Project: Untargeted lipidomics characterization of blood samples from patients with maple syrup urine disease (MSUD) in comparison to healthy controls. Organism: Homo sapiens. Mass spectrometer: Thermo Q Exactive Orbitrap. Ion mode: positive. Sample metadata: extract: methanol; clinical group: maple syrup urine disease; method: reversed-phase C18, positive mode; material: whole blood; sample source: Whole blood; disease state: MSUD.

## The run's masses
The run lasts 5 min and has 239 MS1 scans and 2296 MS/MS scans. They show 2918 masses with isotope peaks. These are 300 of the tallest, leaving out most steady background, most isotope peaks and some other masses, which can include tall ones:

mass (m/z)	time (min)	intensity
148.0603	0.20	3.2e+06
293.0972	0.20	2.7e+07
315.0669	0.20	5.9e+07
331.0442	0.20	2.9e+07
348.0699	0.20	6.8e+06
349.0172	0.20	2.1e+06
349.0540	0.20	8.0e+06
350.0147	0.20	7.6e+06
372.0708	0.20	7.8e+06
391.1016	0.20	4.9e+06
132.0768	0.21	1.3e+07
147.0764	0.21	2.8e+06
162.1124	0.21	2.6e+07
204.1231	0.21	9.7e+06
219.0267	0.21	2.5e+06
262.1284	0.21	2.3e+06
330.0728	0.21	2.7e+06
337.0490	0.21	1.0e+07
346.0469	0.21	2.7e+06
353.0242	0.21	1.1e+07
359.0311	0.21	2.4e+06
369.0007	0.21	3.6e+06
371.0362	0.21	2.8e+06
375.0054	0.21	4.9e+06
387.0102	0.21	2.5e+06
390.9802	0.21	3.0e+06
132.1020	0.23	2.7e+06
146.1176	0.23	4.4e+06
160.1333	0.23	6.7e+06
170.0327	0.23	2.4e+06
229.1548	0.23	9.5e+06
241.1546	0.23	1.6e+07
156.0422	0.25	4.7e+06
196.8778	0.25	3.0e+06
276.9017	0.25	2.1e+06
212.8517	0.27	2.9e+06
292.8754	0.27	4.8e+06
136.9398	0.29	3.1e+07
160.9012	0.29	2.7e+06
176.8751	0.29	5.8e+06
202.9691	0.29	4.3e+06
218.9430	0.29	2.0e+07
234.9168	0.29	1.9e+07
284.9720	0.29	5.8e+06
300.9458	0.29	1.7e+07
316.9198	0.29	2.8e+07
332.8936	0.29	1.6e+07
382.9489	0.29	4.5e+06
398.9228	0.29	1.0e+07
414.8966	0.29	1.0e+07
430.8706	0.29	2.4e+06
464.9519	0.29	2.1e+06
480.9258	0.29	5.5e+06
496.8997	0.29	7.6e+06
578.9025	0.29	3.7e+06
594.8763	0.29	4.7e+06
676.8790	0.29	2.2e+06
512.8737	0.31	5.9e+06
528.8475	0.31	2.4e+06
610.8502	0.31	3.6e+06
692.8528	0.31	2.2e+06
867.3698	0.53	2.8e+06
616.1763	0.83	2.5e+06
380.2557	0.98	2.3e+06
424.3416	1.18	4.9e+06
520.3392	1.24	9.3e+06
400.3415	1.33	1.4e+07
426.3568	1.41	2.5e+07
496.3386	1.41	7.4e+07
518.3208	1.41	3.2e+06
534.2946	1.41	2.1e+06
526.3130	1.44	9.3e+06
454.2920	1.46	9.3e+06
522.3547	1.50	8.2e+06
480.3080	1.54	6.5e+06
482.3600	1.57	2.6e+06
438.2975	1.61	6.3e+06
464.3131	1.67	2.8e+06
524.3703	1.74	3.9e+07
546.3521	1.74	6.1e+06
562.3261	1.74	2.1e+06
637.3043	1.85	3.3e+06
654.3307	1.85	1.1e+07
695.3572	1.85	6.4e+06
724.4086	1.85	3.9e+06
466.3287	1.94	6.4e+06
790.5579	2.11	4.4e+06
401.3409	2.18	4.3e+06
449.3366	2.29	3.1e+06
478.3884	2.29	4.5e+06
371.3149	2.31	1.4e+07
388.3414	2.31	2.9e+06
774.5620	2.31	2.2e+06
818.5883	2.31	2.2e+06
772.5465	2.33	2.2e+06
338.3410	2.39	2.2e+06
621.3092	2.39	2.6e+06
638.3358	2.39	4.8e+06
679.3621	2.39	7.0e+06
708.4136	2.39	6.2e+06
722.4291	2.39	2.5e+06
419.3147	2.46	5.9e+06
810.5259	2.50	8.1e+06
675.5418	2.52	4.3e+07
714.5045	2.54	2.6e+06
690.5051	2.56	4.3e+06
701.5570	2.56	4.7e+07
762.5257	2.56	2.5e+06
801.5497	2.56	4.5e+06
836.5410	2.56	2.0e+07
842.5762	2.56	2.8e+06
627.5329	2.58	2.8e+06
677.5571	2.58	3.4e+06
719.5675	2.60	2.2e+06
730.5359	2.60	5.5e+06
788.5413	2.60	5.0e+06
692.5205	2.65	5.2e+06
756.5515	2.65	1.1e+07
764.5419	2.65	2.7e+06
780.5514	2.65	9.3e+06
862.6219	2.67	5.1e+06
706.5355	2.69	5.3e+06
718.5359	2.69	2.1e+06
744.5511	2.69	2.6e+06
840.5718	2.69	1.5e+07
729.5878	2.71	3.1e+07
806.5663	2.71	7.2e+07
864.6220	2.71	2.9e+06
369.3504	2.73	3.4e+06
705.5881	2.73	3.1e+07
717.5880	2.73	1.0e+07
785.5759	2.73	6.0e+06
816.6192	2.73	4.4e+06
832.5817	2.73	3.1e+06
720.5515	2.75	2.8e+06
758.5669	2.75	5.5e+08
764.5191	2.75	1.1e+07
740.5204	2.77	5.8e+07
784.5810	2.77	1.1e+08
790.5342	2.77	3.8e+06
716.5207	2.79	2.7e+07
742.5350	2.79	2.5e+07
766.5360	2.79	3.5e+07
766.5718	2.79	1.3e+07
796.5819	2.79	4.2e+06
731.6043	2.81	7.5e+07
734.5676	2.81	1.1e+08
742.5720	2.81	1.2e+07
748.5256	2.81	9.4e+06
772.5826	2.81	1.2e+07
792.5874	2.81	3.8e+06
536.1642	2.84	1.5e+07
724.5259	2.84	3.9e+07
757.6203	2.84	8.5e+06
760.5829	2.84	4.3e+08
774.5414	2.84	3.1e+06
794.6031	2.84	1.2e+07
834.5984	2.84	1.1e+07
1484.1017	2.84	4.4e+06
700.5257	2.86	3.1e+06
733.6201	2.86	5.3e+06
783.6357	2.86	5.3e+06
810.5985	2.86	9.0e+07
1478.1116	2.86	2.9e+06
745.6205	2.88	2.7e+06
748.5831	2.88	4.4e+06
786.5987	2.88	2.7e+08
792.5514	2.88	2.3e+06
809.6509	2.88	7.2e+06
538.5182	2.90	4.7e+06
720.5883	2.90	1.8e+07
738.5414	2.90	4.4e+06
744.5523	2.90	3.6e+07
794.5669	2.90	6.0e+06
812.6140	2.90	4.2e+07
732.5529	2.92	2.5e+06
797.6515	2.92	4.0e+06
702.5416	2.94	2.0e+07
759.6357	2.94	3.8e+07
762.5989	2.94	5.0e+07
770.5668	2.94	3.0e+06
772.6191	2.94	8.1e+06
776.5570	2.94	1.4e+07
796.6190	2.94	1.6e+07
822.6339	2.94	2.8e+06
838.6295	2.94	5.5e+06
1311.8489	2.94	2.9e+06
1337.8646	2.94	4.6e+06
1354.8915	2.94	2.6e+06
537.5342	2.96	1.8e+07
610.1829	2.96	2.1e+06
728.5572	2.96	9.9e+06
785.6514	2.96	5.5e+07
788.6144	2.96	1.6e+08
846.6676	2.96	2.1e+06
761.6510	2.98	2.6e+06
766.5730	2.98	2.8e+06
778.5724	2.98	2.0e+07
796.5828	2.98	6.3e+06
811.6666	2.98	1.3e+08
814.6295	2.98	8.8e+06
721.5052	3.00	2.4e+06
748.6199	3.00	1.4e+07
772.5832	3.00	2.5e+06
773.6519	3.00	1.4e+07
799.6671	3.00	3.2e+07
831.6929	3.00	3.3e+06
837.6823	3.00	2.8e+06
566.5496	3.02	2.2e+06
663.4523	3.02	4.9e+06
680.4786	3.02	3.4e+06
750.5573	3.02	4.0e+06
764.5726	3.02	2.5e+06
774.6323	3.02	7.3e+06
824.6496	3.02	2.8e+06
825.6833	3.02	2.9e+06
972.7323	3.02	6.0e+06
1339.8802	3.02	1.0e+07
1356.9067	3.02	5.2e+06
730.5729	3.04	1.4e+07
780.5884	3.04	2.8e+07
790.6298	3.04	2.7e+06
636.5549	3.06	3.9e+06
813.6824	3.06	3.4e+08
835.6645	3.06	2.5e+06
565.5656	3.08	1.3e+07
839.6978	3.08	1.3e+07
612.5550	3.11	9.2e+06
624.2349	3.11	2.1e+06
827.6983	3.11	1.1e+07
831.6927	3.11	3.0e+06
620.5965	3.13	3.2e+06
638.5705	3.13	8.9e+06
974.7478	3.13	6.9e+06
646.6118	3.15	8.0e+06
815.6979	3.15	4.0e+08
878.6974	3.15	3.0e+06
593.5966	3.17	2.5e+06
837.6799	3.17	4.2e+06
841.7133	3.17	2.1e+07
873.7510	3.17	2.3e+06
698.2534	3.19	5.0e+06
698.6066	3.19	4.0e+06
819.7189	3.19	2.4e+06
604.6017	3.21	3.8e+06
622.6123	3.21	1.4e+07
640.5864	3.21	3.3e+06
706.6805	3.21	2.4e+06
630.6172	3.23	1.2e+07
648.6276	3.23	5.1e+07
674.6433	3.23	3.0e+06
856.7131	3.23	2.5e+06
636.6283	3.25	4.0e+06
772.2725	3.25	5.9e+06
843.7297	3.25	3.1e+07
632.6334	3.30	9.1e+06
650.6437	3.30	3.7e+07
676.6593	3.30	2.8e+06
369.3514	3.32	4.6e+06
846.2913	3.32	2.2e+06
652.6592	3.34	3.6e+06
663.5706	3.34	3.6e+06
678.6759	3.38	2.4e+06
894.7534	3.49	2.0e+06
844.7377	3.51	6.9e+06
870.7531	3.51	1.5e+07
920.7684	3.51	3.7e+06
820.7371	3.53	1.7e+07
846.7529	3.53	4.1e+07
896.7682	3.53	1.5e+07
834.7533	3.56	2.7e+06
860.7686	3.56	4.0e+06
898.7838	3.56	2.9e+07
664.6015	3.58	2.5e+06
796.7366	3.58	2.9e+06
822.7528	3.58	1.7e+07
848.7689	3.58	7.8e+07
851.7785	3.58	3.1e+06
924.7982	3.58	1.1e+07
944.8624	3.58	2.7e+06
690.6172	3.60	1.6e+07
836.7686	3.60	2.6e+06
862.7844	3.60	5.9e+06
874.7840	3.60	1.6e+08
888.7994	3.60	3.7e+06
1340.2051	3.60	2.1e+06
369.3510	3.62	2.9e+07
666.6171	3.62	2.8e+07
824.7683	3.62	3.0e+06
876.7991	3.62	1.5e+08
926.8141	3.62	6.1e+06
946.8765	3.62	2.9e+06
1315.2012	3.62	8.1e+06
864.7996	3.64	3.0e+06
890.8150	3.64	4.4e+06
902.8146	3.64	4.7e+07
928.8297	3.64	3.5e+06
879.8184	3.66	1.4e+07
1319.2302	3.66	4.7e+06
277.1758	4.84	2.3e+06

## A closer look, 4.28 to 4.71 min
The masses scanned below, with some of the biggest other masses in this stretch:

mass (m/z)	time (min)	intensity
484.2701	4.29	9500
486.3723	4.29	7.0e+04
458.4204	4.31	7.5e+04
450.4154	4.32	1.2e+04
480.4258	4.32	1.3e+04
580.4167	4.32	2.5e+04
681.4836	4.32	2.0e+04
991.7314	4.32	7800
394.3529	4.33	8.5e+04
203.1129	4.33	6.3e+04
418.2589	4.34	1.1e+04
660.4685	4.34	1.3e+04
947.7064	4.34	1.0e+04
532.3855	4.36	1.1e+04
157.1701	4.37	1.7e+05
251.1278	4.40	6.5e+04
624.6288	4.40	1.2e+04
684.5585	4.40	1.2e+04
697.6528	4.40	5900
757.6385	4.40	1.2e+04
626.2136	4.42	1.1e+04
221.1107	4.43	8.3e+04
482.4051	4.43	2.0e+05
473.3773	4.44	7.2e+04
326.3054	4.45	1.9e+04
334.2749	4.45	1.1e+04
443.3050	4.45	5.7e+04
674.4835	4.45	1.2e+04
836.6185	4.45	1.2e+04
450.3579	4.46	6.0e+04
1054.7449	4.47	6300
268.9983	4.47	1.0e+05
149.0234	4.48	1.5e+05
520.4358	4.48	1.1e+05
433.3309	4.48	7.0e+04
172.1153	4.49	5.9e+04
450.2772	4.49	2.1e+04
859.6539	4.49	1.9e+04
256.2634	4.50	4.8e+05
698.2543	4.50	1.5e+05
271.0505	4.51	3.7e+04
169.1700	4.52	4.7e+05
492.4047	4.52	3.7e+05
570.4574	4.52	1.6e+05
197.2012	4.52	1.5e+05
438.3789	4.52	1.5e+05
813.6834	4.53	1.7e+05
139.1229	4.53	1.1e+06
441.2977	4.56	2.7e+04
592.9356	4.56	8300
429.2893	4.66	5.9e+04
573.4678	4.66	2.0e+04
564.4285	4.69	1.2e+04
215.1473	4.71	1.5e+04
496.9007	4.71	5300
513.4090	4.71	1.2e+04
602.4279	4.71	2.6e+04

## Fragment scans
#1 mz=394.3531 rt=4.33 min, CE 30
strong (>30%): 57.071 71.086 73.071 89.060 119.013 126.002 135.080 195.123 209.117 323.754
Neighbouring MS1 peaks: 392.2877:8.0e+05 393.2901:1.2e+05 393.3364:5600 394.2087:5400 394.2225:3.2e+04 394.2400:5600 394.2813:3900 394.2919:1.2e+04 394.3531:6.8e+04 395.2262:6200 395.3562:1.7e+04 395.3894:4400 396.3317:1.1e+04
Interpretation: Ion C21H48NO5+, likely [M+NH4]+ of C21H44O5; structure open. Likely class: Organooxygen compounds. This scan alone may not settle the call.
Peaks:
- 195.123 C8H19O5+
- 135.080 C9H11O+
- 71.086 C5H11+
- 57.071 C4H9+
Ranked candidates for C21H44O5 [M+NH4]+:
- 0.12 2-[2-[2-(2-tridecoxyethoxy)ethoxy]ethoxy]ethanol, CCCCCCCCCCCCCOCCOCCOCCOCCO
- 0.06 2-[2-[2-(2-tridecan-7-yloxyethoxy)ethoxy]ethoxy]ethanol, CCCCCCC(CCCCCC)OCCOCCOCCOCCO
- 0.04 CCCCCCCCCCCC(C)OCCOCCOCCOCCO (in silico)
- 0.78 something else

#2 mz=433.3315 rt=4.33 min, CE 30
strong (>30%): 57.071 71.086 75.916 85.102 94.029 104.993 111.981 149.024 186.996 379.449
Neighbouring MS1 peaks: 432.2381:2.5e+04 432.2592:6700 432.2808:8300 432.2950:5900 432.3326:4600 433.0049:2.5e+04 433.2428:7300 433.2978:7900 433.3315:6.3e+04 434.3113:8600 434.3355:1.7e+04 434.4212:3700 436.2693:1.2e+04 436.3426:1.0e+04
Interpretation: Ion formula C27H45O4+; adduct and structure open. This scan alone may not settle the call. Some main peaks are unassigned, so the spectrum may be mixed.

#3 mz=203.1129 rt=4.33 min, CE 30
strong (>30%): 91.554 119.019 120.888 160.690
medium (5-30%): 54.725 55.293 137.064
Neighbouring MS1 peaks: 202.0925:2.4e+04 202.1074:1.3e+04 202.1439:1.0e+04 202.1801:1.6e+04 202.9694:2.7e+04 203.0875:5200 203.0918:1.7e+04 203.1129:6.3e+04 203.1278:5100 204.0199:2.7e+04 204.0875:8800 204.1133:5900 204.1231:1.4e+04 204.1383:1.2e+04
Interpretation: Probably not a sample metabolite as such: magnesium adduct ion, MgC8H19O4+. This scan alone may not settle the call. The spectrum may be mixed.

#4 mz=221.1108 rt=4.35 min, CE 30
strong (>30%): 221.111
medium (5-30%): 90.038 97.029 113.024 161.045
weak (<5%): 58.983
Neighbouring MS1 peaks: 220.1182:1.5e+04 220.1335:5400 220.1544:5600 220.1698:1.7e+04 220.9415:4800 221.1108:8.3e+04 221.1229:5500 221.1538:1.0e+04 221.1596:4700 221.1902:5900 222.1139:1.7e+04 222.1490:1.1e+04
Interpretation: No annotation.

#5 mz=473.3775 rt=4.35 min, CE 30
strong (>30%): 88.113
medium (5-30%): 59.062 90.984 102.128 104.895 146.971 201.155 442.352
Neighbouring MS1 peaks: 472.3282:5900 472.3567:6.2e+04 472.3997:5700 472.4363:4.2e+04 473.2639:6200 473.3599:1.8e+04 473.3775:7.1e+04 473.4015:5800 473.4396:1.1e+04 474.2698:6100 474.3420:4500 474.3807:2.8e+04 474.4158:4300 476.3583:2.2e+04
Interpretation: Unknown.

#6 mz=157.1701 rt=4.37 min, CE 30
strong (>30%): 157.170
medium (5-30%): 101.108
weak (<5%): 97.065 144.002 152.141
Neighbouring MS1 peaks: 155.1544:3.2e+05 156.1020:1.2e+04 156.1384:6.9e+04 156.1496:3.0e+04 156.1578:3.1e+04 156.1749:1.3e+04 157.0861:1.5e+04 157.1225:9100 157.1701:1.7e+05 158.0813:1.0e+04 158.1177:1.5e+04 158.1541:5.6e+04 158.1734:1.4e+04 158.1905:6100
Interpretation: Tentative composition C9H21N2+.
Peaks:
- 157.170 precursor
- 101.108 C5H13N2+

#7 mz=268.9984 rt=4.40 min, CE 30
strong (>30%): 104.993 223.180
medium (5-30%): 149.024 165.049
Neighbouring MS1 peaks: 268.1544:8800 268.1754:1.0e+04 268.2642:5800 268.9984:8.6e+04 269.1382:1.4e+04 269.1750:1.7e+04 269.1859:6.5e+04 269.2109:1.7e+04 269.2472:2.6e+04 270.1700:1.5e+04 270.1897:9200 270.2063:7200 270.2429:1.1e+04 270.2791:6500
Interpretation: Probably not a sample metabolite as such: salt cluster ion, C6H9O6Na4+. This scan alone may not settle the call. The spectrum may be mixed.

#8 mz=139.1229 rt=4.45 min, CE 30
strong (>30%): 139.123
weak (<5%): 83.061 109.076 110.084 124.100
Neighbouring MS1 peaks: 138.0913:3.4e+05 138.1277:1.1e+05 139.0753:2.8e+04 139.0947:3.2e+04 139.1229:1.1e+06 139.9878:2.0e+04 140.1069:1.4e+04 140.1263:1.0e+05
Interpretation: Ion C8H15N2+, likely [M+H]+ of C8H14N2; structure open.
Peaks:
- 139.123 precursor
- 109.076 C6H9N2+
- 83.061 C4H7N2+

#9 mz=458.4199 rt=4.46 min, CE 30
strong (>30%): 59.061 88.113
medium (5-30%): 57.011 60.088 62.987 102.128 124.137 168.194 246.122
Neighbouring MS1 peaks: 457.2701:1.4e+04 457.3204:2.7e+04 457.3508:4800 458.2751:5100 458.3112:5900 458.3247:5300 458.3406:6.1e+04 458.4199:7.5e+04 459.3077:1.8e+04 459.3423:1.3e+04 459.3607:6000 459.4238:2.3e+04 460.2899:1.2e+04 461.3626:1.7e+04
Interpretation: Unknown. The spectrum may be mixed.

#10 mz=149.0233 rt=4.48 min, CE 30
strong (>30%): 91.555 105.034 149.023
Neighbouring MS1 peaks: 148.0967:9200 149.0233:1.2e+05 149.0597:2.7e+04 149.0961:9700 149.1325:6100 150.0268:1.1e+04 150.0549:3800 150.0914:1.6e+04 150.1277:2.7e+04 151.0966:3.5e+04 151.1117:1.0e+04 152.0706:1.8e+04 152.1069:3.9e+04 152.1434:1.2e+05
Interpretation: Ion formula C8H5O3+; adduct and structure open. This scan alone may not settle the call.

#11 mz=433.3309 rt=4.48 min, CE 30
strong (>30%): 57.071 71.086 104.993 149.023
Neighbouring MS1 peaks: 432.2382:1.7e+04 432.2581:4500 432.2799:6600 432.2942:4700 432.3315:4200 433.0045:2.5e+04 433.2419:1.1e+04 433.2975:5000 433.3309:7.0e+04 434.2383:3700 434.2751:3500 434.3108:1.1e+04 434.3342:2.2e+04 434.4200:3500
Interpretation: Ion C27H45O4+, likely [M+H]+ of C27H44O4; structure open. Likely class: Benzene and substituted derivatives.
Peaks:
- 149.023 C8H5O3+
- 71.086 C5H11+
- 57.071 C4H9+
Ranked candidates for C27H44O4 [M+H]+:
- 0.09 2-O-decyl 1-O-nonyl benzene-1,2-dicarboxylate, CCCCCCCCCCOC(=O)c1ccccc1C(=O)OCCCCCCCCC
- 0.05 CC(C)CCCCCCCOC(=O)c1ccccc1C(=O)OCCCCCCC(C)C
- 0.86 something else

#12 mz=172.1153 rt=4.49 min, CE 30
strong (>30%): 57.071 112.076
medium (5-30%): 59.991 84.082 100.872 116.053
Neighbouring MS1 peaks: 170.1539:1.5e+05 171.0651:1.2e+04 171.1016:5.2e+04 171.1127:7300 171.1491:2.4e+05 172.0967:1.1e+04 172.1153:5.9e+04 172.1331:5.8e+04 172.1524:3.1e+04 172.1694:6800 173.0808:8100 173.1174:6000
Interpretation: Tentative composition C9H18NS+. The call may need more than this one scan. The spectrum may be mixed.

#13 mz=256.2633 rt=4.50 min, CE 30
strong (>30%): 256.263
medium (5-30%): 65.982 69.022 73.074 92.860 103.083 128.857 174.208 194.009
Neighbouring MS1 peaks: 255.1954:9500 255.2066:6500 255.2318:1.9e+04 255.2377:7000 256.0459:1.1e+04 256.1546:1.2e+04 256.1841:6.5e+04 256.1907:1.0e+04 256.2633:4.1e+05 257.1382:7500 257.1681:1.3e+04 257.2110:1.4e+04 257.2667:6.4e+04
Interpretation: Tentative composition C16H34NO+. This scan alone may not settle the call.

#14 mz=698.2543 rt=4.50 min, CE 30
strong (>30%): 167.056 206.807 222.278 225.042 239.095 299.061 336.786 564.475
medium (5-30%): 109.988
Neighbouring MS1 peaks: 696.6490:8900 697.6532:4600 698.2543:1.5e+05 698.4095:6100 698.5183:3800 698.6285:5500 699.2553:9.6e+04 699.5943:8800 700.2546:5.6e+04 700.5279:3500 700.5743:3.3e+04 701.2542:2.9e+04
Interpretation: Likely siloxane background ion.

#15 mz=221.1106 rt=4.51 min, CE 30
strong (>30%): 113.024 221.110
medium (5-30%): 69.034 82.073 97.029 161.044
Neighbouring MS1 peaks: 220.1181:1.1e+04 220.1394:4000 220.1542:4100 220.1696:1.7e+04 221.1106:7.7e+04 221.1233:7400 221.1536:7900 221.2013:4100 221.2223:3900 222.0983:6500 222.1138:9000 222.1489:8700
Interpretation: Unassigned.

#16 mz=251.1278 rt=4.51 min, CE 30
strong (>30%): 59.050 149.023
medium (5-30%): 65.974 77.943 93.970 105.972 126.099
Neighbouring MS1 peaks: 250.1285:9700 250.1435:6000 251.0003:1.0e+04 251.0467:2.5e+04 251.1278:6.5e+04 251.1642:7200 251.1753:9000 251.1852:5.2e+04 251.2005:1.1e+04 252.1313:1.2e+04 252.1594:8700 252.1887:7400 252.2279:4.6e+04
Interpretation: Tentative composition C14H19O4+. The spectrum may be mixed.
Peaks:
- 149.023 C8H5O3+
- 59.050 C3H7O+
Ranked candidates for C14H18O4 [M+H]+:
- 0.30 Dipropyl phthalate, CCCOC(=O)c1ccccc1C(=O)OCCC
- 0.04 Monohexyl Phthalate, CCCCCCOC(=O)c1ccccc1C(=O)O
- 0.04 Diisopropyl phthalate, CC(C)OC(=O)c1ccccc1C(=O)OC(C)C
- 0.62 something else

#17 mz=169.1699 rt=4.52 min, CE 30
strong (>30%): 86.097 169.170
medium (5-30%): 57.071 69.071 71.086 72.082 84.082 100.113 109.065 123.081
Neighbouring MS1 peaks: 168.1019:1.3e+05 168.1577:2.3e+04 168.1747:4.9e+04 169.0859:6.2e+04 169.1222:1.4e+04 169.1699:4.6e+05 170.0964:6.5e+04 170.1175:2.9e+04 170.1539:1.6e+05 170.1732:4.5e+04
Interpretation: Ion C10H21N2+, likely [M+H]+ of C10H20N2; structure open.
Peaks:
- 169.170 precursor
- 100.113 C6H14N+
- 86.097 C5H12N+
- 84.082 C5H10N+
- 72.082 C4H10N+
- 71.086 C5H11+
- 69.071 C5H9+
- 57.071 C4H9+

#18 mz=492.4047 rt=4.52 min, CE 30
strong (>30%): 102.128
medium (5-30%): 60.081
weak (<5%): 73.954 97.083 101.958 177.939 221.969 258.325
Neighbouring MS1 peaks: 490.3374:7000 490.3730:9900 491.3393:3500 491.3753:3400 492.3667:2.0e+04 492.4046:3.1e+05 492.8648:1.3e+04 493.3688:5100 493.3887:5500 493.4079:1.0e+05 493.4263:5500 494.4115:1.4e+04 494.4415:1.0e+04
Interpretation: Tentative composition C30H54NO4+.
Peaks:
- 102.128 C6H16N+
- 60.081 C3H10N+

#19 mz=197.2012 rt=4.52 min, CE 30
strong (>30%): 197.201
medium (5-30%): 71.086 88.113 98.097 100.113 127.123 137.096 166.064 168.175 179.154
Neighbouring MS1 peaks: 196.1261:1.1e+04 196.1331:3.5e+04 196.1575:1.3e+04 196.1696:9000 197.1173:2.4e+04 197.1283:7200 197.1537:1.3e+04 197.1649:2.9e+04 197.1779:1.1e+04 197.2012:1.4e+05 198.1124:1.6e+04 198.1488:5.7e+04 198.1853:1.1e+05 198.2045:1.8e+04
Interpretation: Tentative composition C12H25N2+.
Peaks:
- 197.201 precursor
- 168.175 C11H22N+
- 127.123 C7H15N2+
- 100.113 C6H14N+
- 98.097 C6H12N+
- 88.113 C5H14N+
- 71.086 C5H11+

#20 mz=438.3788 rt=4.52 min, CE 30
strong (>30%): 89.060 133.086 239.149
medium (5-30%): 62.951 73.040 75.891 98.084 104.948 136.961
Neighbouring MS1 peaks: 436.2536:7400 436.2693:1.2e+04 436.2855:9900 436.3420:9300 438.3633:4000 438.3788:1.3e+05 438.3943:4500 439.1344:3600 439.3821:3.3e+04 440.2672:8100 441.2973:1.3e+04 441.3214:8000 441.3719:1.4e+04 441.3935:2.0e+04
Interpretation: Ion formula C23H52NO6+; adduct and structure open. This scan alone may not settle the call.

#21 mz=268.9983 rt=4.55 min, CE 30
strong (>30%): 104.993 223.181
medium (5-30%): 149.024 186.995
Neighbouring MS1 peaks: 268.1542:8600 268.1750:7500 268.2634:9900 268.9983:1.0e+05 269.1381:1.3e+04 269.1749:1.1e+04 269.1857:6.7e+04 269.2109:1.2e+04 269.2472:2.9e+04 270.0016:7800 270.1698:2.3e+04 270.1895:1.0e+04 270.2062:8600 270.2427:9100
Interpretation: Probably not a sample metabolite as such: salt cluster ion, C6H9O6Na4+. This scan alone may not settle the call. The spectrum may be mixed.

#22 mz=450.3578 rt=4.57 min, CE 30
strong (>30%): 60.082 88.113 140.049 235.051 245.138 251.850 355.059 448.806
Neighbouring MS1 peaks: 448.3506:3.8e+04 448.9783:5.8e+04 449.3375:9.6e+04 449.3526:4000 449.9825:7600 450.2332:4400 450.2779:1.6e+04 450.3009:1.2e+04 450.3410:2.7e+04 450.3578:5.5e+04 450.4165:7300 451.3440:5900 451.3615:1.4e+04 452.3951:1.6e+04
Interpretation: Ion formula C27H48NO4+; adduct and structure open. This ion alone may not settle the call. Some main peaks are unassigned, so the spectrum may be mixed. The spectrum may be mixed.

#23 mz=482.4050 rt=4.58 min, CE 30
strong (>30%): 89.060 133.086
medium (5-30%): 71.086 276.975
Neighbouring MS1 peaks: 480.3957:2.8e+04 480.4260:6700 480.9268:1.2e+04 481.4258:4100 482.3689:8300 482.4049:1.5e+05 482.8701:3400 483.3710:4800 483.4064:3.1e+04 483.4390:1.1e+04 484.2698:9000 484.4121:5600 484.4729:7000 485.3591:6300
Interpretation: Ion C25H56NO7+, likely [M+NH4]+ of C25H52O7; structure open. Likely class: Organooxygen compounds. This scan alone may not settle the call.
Peaks:
- 71.086 C5H11+
Ranked candidates for C25H52O7 [M+NH4]+:
- 0.43 CCCCCCCCCCCCCOCCOCCOCCOCCOCCOCCO
- 0.57 something else

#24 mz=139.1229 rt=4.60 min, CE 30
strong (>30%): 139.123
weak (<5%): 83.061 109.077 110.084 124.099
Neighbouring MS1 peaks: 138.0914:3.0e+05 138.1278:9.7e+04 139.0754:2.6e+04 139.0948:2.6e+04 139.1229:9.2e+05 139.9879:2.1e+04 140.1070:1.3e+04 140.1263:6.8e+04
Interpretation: Ion C8H15N2+, likely [M+H]+ of C8H14N2; structure open.
Peaks:
- 139.123 precursor
- 109.077 C6H9N2+
- 83.061 C4H7N2+

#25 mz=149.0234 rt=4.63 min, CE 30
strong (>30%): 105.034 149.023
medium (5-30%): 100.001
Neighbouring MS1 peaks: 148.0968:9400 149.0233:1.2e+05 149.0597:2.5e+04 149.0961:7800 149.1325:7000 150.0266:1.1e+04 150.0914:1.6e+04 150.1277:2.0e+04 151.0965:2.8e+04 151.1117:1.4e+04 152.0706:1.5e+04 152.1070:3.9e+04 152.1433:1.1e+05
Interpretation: Ion formula C8H5O3+; adduct and structure open. This scan alone may not settle the call.
Peaks:
- 149.023 precursor
- 105.034 C7H5O+

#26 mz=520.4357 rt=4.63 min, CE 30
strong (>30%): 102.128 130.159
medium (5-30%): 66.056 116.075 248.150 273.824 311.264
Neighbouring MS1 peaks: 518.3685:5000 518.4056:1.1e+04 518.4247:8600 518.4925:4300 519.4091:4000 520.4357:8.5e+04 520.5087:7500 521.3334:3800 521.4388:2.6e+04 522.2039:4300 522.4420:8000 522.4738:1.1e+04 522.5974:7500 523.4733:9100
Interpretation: No confident match or formula.

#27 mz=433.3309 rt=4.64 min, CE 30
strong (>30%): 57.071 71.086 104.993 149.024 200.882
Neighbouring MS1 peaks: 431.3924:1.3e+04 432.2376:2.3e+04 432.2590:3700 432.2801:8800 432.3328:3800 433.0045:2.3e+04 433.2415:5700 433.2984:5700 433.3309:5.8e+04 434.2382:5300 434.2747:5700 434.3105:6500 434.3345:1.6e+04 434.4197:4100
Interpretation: Ion C27H45O4+, likely [M+H]+ of C27H44O4; structure open. Likely class: Benzene and substituted derivatives.
Peaks:
- 149.024 C8H5O3+
- 71.086 C5H11+
- 57.071 C4H9+
Ranked candidates for C27H44O4 [M+H]+:
- 0.09 2-O-decyl 1-O-nonyl benzene-1,2-dicarboxylate, CCCCCCCCCCOC(=O)c1ccccc1C(=O)OCCCCCCCCC
- 0.05 CC(C)CCCCCCCOC(=O)c1ccccc1C(=O)OCCCCCCC(C)C
- 0.86 something else

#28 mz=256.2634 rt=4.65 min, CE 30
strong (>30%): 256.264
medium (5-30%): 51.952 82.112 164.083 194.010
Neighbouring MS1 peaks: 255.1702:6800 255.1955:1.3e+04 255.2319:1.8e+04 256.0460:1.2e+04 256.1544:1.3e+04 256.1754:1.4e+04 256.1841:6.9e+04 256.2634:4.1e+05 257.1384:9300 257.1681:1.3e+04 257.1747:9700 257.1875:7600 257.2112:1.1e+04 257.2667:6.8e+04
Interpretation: Tentative composition C16H34NO+.

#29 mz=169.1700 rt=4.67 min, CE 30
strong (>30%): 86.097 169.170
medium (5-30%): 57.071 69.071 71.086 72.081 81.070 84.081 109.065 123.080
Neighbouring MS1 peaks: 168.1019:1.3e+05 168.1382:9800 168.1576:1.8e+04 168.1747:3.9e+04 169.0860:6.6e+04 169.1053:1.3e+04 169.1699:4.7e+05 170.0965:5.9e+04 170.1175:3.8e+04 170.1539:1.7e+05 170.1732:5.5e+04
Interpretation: Ion C10H21N2+, likely [M+H]+ of C10H20N2; structure open.
Peaks:
- 169.170 precursor
- 86.097 C5H12N+
- 84.081 C5H10N+
- 81.070 C6H9+
- 72.081 C4H10N+
- 71.086 C5H11+
- 69.071 C5H9+
- 57.071 C4H9+

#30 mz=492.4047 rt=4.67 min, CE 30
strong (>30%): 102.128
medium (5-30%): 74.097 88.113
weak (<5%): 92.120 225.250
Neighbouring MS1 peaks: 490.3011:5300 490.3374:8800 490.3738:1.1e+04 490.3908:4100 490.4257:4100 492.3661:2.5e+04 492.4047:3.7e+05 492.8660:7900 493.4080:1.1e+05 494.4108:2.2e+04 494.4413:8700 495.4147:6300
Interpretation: Tentative composition C30H54NO4+.

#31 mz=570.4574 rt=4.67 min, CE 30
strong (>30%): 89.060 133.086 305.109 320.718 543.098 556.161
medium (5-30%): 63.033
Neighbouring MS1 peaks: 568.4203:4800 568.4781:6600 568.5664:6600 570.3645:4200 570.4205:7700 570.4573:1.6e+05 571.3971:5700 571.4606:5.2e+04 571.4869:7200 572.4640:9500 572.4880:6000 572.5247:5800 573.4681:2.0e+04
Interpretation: Ion formula C29H64NO9+; adduct and structure open. Likely class: Organooxygen compounds. This scan alone may not settle the call.
Peaks:
- 133.086 C6H13O3+
- 89.060 C4H9O2+

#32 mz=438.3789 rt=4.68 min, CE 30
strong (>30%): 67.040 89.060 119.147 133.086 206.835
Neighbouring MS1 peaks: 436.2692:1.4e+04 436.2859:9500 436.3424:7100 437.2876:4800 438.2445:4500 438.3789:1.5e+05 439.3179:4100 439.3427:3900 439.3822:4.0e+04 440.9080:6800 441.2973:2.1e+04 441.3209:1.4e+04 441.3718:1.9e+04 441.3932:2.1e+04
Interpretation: Ion C23H52NO6+, likely [M+NH4]+ of C23H48O6; structure open. Likely class: Organooxygen compounds. This scan alone may not settle the call.

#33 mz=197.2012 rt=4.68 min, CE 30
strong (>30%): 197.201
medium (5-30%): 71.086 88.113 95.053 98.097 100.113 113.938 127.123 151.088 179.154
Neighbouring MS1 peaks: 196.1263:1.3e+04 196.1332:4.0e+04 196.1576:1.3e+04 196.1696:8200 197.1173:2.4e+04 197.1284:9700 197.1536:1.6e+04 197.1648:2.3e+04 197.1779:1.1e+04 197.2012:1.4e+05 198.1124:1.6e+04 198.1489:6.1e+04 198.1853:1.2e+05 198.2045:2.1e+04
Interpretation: Tentative composition C12H25N2+.
Peaks:
- 197.201 precursor
- 127.123 C7H15N2+
- 100.113 C6H14N+
- 98.097 C6H12N+
- 88.113 C5H14N+
- 71.086 C5H11+

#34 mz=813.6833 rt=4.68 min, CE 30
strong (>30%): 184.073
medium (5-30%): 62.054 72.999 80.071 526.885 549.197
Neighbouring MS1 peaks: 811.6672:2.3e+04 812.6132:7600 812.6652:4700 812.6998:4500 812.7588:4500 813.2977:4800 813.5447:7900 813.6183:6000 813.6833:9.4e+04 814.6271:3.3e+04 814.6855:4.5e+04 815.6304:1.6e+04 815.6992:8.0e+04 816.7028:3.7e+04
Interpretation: sphingomyelin; SM 42:2;O2; C47H93N2O6P; [M+H]+.
Peaks:
- 184.073 C5H15NO4P+

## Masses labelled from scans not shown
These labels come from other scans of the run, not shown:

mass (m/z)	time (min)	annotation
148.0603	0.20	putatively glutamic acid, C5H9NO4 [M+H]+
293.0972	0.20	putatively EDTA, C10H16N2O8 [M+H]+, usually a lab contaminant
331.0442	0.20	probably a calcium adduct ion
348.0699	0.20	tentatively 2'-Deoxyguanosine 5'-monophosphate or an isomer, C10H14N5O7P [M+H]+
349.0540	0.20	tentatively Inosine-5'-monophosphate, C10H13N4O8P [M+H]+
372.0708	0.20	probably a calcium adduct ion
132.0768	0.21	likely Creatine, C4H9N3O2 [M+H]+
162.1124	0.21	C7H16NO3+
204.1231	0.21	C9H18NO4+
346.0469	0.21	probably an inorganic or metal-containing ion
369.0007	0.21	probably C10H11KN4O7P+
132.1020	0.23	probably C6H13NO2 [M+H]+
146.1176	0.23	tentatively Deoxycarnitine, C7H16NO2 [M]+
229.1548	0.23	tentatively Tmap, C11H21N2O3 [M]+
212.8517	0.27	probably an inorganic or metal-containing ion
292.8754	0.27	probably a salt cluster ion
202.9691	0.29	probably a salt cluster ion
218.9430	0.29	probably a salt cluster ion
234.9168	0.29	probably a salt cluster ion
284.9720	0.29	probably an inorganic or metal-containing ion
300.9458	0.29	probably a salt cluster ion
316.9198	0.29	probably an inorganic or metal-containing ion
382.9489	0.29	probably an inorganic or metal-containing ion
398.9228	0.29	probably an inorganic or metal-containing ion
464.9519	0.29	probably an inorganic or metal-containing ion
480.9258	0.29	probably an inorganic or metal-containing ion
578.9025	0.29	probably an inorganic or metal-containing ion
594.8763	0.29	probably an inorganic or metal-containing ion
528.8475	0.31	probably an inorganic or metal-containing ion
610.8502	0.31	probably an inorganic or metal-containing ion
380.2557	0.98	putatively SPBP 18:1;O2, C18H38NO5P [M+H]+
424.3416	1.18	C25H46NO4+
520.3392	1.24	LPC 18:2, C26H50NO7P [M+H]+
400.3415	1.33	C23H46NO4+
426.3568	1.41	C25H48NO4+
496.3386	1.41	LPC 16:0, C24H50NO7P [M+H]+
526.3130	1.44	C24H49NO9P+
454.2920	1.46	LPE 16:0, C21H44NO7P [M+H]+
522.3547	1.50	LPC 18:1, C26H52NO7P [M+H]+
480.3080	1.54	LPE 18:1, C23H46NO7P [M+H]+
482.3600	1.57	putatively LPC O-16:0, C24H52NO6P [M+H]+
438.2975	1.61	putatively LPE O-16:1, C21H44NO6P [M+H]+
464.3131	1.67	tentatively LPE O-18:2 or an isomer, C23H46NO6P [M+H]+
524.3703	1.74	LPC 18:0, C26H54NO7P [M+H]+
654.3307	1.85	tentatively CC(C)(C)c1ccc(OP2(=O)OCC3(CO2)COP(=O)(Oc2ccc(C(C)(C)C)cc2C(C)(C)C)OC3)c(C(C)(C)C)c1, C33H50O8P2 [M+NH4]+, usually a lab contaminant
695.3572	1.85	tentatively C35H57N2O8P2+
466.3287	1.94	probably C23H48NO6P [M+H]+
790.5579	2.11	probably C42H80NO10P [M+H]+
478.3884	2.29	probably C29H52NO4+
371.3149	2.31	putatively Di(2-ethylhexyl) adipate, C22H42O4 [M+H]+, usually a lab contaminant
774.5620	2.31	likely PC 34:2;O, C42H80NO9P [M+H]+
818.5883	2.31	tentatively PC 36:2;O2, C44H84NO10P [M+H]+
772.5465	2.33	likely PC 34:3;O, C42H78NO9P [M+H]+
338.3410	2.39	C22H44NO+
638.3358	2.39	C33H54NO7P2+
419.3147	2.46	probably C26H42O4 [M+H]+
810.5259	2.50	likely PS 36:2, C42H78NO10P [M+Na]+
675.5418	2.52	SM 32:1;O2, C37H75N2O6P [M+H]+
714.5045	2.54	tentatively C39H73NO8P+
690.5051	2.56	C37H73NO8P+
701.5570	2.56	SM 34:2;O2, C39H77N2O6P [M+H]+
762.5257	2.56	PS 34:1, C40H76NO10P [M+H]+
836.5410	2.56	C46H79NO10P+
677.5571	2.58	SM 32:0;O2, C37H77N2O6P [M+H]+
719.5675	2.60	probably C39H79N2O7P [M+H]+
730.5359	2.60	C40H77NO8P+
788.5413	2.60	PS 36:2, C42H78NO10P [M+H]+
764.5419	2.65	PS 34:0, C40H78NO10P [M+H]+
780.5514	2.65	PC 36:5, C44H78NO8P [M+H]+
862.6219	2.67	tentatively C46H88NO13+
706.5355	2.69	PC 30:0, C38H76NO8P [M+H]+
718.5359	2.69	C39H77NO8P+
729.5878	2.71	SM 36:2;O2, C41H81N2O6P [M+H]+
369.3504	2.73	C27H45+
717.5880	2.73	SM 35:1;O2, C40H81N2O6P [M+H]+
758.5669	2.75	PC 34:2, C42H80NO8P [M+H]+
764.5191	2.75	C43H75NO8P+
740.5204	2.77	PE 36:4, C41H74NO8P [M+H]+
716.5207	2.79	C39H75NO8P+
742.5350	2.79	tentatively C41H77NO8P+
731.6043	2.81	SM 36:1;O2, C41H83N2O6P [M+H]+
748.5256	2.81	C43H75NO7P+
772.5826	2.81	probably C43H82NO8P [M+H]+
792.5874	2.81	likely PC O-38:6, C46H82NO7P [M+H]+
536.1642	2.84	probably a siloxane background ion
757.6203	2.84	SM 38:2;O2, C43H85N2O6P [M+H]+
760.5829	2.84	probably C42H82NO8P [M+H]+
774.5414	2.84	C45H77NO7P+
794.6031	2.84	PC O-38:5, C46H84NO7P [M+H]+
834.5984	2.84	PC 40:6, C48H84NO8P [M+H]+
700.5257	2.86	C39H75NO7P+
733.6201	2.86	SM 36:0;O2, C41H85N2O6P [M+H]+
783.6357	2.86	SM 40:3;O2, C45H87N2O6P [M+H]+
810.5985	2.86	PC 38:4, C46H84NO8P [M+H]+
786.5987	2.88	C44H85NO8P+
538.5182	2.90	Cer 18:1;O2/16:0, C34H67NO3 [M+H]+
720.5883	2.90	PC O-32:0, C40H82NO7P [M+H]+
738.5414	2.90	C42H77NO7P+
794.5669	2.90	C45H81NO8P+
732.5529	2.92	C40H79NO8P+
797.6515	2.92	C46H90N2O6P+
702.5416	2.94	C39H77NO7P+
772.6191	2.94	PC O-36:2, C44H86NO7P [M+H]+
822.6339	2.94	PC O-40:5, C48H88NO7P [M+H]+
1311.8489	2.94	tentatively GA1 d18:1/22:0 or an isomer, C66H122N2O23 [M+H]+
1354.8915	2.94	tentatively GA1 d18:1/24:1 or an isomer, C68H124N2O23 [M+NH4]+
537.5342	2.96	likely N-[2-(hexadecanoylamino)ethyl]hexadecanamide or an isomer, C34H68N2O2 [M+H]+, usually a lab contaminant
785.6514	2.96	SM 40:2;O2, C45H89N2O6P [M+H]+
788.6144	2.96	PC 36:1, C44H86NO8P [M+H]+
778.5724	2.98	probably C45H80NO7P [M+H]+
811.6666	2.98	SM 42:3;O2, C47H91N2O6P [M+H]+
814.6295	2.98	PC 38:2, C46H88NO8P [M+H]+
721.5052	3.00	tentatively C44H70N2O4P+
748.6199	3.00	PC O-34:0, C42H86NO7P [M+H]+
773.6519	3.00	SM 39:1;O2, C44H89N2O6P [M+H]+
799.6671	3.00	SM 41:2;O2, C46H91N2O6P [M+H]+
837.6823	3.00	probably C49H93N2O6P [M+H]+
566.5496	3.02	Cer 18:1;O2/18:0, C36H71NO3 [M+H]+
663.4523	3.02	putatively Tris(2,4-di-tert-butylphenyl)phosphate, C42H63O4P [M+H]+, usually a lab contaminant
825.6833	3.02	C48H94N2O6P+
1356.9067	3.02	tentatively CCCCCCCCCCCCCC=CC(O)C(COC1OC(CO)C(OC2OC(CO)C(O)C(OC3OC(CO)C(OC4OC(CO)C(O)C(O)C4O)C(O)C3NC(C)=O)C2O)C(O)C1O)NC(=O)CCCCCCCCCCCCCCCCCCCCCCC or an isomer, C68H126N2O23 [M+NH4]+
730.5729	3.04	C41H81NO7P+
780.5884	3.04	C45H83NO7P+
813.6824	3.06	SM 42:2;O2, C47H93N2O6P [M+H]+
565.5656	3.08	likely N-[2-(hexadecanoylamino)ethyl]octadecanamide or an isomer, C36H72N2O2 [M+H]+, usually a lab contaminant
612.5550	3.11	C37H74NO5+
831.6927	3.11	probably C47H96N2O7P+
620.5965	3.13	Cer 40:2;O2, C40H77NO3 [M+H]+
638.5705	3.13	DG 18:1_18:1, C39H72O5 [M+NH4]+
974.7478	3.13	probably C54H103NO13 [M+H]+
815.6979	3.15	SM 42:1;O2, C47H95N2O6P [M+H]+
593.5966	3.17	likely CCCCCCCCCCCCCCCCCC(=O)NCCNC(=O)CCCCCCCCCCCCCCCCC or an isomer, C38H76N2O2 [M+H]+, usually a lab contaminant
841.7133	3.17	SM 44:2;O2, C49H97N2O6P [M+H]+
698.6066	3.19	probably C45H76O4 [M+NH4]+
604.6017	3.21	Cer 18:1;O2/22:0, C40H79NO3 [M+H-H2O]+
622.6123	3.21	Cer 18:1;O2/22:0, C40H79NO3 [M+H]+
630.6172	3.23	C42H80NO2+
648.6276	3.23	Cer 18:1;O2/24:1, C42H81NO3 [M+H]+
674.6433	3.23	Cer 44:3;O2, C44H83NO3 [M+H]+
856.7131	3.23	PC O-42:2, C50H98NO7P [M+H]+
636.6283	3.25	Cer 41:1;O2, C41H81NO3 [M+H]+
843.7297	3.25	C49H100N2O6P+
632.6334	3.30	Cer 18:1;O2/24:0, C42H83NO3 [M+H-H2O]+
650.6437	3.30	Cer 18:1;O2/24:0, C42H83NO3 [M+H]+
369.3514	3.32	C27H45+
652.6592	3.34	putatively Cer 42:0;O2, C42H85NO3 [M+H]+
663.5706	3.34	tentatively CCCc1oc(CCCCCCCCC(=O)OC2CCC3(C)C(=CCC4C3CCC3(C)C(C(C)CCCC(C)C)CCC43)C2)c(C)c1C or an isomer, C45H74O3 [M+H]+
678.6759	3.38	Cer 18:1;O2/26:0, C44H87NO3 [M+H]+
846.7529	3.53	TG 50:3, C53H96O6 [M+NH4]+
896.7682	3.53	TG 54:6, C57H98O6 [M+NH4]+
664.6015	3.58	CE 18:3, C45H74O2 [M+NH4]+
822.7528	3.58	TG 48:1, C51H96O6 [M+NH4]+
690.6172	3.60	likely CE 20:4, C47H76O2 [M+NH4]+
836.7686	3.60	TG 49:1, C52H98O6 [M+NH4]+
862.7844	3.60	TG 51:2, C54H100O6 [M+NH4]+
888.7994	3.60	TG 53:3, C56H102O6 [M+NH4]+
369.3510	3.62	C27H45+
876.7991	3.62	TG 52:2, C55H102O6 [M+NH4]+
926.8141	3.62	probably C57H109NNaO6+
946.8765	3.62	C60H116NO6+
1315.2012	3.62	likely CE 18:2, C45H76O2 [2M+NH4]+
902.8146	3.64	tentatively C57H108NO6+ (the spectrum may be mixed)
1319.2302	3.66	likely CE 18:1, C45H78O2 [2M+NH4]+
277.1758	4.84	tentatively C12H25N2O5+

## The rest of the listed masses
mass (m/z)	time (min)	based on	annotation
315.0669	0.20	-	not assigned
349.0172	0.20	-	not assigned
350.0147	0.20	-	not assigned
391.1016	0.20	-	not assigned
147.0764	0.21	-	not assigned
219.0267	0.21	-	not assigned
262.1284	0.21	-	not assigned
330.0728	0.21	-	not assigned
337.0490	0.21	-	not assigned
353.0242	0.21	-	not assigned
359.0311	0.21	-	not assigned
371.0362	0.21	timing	probably [M+Na]+ of the molecule that gives 349.0540 (tentatively Inosine-5'-monophosphate)
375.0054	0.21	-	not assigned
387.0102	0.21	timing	probably [M+K]+ of the molecule that gives 349.0540 (tentatively Inosine-5'-monophosphate)
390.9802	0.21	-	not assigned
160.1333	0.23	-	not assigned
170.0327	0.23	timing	probably [M+K]+ of the molecule that gives 132.0768 (likely Creatine)
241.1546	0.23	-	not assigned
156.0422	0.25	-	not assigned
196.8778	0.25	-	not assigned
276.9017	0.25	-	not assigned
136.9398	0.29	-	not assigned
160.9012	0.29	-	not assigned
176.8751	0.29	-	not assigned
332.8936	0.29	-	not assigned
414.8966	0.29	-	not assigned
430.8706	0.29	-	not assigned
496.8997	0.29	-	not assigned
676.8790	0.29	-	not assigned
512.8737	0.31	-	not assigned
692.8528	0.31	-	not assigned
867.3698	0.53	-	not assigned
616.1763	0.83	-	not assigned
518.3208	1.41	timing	probably [M+Na]+ of the molecule that gives 496.3386 (LPC 16:0)
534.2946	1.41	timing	probably [M+K]+ of the molecule that gives 496.3386 (LPC 16:0)
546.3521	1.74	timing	probably [M+Na]+ of the molecule that gives 524.3703 (LPC 18:0)
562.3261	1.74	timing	probably [M+K]+ of the molecule that gives 524.3703 (LPC 18:0)
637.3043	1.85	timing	probably [M+H]+ of the molecule that gives 654.3307 (C33H50O8P2), usually a lab contaminant
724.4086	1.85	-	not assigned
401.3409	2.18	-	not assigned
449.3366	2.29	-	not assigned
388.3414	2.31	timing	probably [M+NH4]+ of the molecule that gives 371.3149 (putatively Di(2-ethylhexyl) adipate), usually a lab contaminant
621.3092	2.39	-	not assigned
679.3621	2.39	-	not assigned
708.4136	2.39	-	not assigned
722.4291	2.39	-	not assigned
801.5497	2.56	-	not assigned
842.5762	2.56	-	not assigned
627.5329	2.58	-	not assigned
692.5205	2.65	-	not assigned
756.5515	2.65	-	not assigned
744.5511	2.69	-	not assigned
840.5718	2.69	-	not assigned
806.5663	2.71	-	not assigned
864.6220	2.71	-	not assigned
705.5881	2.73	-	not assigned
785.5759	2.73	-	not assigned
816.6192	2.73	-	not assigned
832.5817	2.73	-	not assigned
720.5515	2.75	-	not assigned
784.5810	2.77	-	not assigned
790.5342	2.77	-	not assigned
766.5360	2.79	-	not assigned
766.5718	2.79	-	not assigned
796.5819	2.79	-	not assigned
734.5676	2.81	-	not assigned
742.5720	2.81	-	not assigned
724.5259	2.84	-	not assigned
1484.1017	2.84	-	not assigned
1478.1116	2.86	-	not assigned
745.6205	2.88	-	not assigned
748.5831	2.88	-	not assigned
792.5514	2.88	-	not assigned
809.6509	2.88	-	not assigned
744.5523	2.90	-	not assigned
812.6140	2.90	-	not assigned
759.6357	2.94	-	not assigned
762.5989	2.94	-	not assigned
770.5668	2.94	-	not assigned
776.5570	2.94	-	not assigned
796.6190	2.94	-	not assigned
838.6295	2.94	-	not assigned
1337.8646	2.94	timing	probably [M+H]+ of the molecule that gives 1354.8915 (tentatively GA1 d18:1/24:1 or an isomer)
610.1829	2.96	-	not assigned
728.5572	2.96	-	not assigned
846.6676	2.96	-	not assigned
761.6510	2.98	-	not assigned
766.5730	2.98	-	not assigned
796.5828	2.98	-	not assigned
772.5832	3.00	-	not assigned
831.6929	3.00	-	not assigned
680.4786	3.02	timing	probably [M+NH4]+ of the molecule that gives 663.4523 (putatively Tris(2,4-di-tert-butylphenyl)phosphate), usually a lab contaminant
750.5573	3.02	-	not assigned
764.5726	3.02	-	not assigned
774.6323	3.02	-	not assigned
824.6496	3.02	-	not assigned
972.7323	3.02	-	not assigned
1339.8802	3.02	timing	probably [M+H]+ of the molecule that gives 1356.9067 (C68H126N2O23)
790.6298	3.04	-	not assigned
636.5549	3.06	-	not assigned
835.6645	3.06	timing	probably [M+Na]+ of the molecule that gives 813.6824 (SM 42:2;O2)
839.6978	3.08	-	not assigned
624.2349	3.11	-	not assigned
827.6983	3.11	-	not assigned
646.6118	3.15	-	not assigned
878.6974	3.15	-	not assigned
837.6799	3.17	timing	probably [M+Na]+ of the molecule that gives 815.6979 (SM 42:1;O2)
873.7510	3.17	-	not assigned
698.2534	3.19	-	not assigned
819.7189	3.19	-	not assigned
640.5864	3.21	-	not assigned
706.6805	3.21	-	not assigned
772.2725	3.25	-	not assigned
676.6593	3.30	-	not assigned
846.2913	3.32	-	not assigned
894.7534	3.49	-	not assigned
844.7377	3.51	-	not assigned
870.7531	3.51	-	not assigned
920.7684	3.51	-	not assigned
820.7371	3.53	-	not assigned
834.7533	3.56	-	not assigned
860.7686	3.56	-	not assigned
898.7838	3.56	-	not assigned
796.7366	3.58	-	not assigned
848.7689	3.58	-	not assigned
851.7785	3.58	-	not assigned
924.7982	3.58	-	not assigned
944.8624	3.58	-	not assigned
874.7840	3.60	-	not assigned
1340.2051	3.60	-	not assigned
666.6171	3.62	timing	probably [M+NH4]+ of the molecule that gives 1315.2012 (likely CE 18:2)
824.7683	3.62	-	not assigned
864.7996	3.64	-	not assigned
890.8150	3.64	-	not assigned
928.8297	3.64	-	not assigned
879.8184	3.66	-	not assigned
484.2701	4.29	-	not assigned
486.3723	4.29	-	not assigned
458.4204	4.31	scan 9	not assigned
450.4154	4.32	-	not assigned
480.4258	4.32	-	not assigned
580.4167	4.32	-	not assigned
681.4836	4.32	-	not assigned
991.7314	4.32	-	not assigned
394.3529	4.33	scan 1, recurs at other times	probably C21H44O5 [M+NH4]+ (perhaps background, or a peak's tail)
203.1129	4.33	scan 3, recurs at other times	probably a magnesium adduct ion (perhaps background, or a peak's tail)
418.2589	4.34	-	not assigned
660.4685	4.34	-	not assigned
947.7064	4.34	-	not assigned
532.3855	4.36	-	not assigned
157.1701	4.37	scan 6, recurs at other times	tentatively C9H21N2+ (perhaps background, or a peak's tail)
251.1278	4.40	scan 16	tentatively C14H19O4+ (the spectrum may be mixed)
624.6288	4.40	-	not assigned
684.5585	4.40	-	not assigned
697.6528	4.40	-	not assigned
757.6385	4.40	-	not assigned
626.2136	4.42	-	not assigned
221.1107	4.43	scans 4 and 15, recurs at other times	not assigned (perhaps background, or a peak's tail)
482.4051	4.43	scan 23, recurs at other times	probably C25H52O7 [M+NH4]+ (perhaps background, or a peak's tail)
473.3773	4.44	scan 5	not assigned
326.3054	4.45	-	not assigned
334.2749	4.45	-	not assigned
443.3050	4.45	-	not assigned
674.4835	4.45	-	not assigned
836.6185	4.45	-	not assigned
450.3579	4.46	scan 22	probably C27H48NO4+ (the spectrum may be mixed)
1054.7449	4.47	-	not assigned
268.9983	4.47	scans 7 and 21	probably a salt cluster ion
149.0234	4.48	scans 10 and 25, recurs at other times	probably C8H5O3+ (perhaps background, or a peak's tail)
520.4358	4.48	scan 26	not assigned
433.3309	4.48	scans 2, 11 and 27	probably C27H44O4 [M+H]+
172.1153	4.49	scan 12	tentatively C9H18NS+ (the spectrum may be mixed)
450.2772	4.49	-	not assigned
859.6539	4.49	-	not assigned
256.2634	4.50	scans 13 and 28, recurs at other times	tentatively C16H34NO+ (perhaps background, or a peak's tail)
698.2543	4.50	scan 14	probably a siloxane background ion
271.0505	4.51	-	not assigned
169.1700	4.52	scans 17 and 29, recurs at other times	probably C10H20N2 [M+H]+ (perhaps background, or a peak's tail)
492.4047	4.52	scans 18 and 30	tentatively C30H54NO4+
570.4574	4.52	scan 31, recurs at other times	probably C29H64NO9+ (perhaps background, or a peak's tail)
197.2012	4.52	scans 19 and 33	tentatively C12H25N2+
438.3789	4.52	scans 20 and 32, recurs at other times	probably C23H48O6 [M+NH4]+ (perhaps background, or a peak's tail)
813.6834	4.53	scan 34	SM 42:2;O2, C47H93N2O6P [M+H]+
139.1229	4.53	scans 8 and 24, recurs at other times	probably C8H14N2 [M+H]+ (perhaps background, or a peak's tail)
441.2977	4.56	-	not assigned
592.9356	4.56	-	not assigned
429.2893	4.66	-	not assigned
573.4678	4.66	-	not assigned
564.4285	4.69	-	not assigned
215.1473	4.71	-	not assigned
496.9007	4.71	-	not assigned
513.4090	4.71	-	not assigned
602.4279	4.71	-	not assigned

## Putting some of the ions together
- At 0.20 min, 3 masses probably come from one molecule, tentatively Inosine-5'-monophosphate (C10H13N4O8P): 349.0540 [M+H]+, 371.0362 [M+Na]+ and 387.0102 [M+K]+.
- At 0.21 min, 2 masses probably come from one molecule, likely Creatine (C4H9N3O2): 132.0768 [M+H]+ and 170.0327 [M+K]+.
- At 1.41 min, 3 masses probably come from one molecule, LPC 16:0 (C24H50NO7P): 496.3386 [M+H]+, 518.3208 [M+Na]+ and 534.2946 [M+K]+.
- At 1.74 min, 3 masses probably come from one molecule, LPC 18:0 (C26H54NO7P): 524.3703 [M+H]+, 546.3521 [M+Na]+ and 562.3261 [M+K]+.
- At 1.85 min, 2 masses probably come from one molecule, tentatively CC(C)(C)c1ccc(OP2(=O)OCC3(CO2)COP(=O)(Oc2ccc(C(C)(C)C)cc2C(C)(C)C)OC3)c(C(C)(C)C)c1 (C33H50O8P2), usually a lab contaminant: 654.3307 [M+NH4]+ and 637.3043 [M+H]+.
- At 2.31 min, 2 masses probably come from one molecule, putatively Di(2-ethylhexyl) adipate (C22H42O4), usually a lab contaminant: 371.3149 [M+H]+ and 388.3414 [M+NH4]+.
- At 2.94 min, 2 masses probably come from one molecule, tentatively GA1 d18:1/24:1 or an isomer (C68H124N2O23): 1354.8915 [M+NH4]+ and 1337.8646 [M+H]+.
- At 3.02 min, 2 masses probably come from one molecule, putatively Tris(2,4-di-tert-butylphenyl)phosphate (C42H63O4P), usually a lab contaminant: 663.4523 [M+H]+ and 680.4786 [M+NH4]+.
- At 3.02 min, 2 masses probably come from one molecule, tentatively CCCCCCCCCCCCCC=CC(O)C(COC1OC(CO)C(OC2OC(CO)C(O)C(OC3OC(CO)C(OC4OC(CO)C(O)C(O)C4O)C(O)C3NC(C)=O)C2O)C(O)C1O)NC(=O)CCCCCCCCCCCCCCCCCCCCCCC or an isomer (C68H126N2O23): 1356.9067 [M+NH4]+ and 1339.8802 [M+H]+.
- At 3.06 min, 2 masses probably come from one molecule, SM 42:2;O2 (C47H93N2O6P): 813.6824 [M+H]+ and 835.6645 [M+Na]+.
- At 3.15 min, 2 masses probably come from one molecule, SM 42:1;O2 (C47H95N2O6P): 815.6979 [M+H]+ and 837.6799 [M+Na]+.
- At 3.62 min, 2 masses probably come from one molecule, likely CE 18:2 (C45H76O2): 1315.2012 [2M+NH4]+ and 666.6171 [M+NH4]+.